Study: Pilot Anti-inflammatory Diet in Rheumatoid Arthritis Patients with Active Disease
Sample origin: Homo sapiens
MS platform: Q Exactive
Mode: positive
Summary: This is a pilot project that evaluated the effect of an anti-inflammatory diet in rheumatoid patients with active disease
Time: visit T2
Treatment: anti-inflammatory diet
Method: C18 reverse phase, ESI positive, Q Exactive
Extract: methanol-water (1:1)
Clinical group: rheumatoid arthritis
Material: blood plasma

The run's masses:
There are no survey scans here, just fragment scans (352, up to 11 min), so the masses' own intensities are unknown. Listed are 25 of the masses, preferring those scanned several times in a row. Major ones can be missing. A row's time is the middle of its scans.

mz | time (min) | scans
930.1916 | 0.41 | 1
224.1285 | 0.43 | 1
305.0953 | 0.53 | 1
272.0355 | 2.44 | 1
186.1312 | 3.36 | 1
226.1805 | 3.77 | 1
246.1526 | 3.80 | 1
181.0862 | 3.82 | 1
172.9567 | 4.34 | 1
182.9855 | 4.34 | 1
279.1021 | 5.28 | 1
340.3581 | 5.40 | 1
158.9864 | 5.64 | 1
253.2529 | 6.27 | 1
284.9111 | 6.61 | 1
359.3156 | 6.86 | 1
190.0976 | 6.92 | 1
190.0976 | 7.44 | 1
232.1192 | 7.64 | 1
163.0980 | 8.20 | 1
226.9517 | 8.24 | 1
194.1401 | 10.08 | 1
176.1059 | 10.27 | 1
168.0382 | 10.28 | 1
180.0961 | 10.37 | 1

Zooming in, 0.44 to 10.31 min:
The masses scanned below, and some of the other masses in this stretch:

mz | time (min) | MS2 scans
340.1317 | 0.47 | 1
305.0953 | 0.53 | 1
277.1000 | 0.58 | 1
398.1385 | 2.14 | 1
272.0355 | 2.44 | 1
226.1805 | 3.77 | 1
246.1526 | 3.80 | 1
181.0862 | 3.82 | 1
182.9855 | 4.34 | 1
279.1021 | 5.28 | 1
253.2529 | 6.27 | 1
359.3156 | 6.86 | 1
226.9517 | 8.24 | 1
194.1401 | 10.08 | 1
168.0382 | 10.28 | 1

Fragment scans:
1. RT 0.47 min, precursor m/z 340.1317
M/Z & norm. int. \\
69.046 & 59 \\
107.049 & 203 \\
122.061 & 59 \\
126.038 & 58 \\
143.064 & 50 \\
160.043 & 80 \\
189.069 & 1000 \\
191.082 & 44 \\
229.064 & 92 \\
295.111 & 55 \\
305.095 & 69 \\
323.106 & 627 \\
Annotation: [M+H]+ of C15H21N3O4S, probably CC1(C)SC(CNC(=O)C(N)c2ccc(O)cc2)NC1C(=O)O. (p = 0.73). Likely class: Carboxylic acids and derivatives.
Possible structures for C15H21N3O4S [M+H]+ (probability):
  0.73 CC1(C)SC(CNC(=O)C(N)c2ccc(O)cc2)NC1C(=O)O
  0.27 other
Annotated peaks:
  69.046 C3H5N2+
  107.049 C7H7O+
  122.061 C7H8NO+ from *C(N)c1ccc(O)cc1
  126.038 C6H8NS+
  143.064 C6H11N2S+ (C9H11NO4 lost)
  160.043 C6H10NO2S+ from *C1NC(C(=O)O)C(C)(C)S1
  189.069 C7H13N2O2S+ from *NCC1NC(C(=O)O)C(C)(C)S1
  191.082 C10H11N2O2+ (C5H11NO2S lost)
  229.064 C9H13N2O3S+ (C6H9NO lost)
  295.111 C14H19N2O3S+ (CH3NO lost)
  305.095 C15H17N2O3S+ (H2O + NH3 lost)
  323.106 C15H19N2O4S+ (NH3 lost)

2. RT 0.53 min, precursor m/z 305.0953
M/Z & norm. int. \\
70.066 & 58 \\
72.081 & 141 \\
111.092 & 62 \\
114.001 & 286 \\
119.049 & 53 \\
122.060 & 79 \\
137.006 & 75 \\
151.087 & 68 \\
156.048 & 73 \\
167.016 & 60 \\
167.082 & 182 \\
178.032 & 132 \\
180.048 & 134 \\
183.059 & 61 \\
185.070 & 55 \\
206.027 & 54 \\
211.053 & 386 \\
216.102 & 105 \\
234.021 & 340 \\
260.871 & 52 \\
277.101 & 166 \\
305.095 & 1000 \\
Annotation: Likely formula C15H16N2O3S ([M+H]+, ion C15H17N2O3S+). (p = 0.70).
Annotated peaks:
  70.066 C4H8N+
  72.081 C4H10N+
  111.092 C6H11N2+ (C9H6O3S lost)
  114.001 C4H4NOS+ (C11H13NO2 lost)
  119.049 C8H7O+ (C7H10N2O2S lost)
  122.060 C7H8NO+ (C8H9NO2S lost)
  137.006 C7H5OS+ (C8H12N2O2 lost)
  151.087 C8H11N2O+ (C7H6O2S lost)
  156.048 C7H10NOS+ (C8H7NO2 lost)
  167.016 C8H7O2S+ (C7H10N2O lost)
  167.082 C8H11N2O2+ (C7H6OS lost)
  178.032 C9H8NOS+ (C6H9NO2 lost)
  180.048 C9H10NOS+ (C6H7NO2 lost)
  183.059 C8H11N2OS+ (C7H6O2 lost)
  185.070 C11H9N2O+ (C4H8O2S lost)
  206.027 C10H8NO2S+ (C5H9NO lost)
  211.053 C9H11N2O2S+ (C6H6O lost)
  216.102 C13H14NO2+ (C2H3NOS lost)
  234.021 C11H8NO3S+ (C4H9N lost)
  277.101 C14H17N2O2S+ (CO lost)
  305.095 C15H17N2O3S+ (precursor)

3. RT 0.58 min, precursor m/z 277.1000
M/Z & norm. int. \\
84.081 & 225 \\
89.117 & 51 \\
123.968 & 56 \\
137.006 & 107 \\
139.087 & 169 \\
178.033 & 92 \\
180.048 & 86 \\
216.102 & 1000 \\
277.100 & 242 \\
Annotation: Likely formula C14H16N2O2S ([M+H]+, ion C14H17N2O2S+). (p = 0.84).
Annotated peaks:
  84.081 C5H10N+ (C9H7NO2S lost)
  137.006 C7H5OS+ (C7H12N2O lost)
  139.087 C7H11N2O+ (C7H6OS lost)
  178.033 C9H8NOS+ (C5H9NO lost)
  180.048 C9H10NOS+ (C5H7NO lost)
  216.102 C13H14NO2+ (CH3NS lost)
  277.100 C14H17N2O2S+ (precursor)

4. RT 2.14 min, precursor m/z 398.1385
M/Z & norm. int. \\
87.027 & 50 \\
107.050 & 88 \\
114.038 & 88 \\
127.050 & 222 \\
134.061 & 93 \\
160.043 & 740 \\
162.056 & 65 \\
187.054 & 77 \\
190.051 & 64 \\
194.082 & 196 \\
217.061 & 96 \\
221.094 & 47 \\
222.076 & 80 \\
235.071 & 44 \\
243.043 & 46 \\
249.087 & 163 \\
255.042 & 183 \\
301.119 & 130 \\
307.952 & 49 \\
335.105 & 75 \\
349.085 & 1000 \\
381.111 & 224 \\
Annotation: Ion formula C17H24N3O6S+; adduct and structure open. (p = 0.97).
Annotated peaks:
  87.027 C4H7S+
  107.050 C7H7O+
  114.038 C5H8NS+
  127.050 C5H7N2O2+
  134.061 C8H8NO+
  160.043 C6H10NO2S+
  162.056 C9H8NO2+
  194.082 C10H12NO3+
  217.061 C11H9N2O3+ (C6H15NO3S lost)
  222.076 C11H12NO4+ (C6H12N2O2S lost)
  235.071 C11H11N2O4+ (C6H13NO2S lost)
  243.043 C9H11N2O4S+ (C8H13NO2 lost)
  249.087 C12H13N2O4+ (C5H11NO2S lost)
  301.119 C16H17N2O4+
  349.085 C16H17N2O5S+
  381.111 C17H21N2O6S+ (NH3 lost)

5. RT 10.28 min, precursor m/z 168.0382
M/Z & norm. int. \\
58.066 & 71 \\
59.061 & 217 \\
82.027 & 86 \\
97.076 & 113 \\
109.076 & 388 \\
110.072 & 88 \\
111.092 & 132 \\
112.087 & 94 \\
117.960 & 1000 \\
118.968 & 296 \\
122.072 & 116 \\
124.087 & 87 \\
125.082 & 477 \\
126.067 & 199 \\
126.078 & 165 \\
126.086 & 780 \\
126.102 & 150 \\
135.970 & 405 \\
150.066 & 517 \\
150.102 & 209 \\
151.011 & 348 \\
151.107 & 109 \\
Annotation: Neutral losses: NH3 to 151.011.

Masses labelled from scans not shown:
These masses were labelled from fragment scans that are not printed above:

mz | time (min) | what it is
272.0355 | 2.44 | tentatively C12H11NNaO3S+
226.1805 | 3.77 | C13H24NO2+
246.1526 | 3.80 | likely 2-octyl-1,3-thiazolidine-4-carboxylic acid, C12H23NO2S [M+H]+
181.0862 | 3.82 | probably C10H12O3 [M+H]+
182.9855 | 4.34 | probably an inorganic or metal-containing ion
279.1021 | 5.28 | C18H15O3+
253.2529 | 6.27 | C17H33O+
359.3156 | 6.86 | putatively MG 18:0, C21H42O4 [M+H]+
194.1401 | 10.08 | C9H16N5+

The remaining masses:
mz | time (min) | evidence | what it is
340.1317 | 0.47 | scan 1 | likely CC1(C)SC(CNC(=O)C(N)c2ccc(O)cc2)NC1C(=O)O, C15H21N3O4S [M+H]+
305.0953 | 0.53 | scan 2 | probably C15H16N2O3S [M+H]+
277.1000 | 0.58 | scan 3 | probably C14H16N2O2S [M+H]+
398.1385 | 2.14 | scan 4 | C17H24N3O6S+
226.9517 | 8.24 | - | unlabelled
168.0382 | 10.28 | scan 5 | unlabelled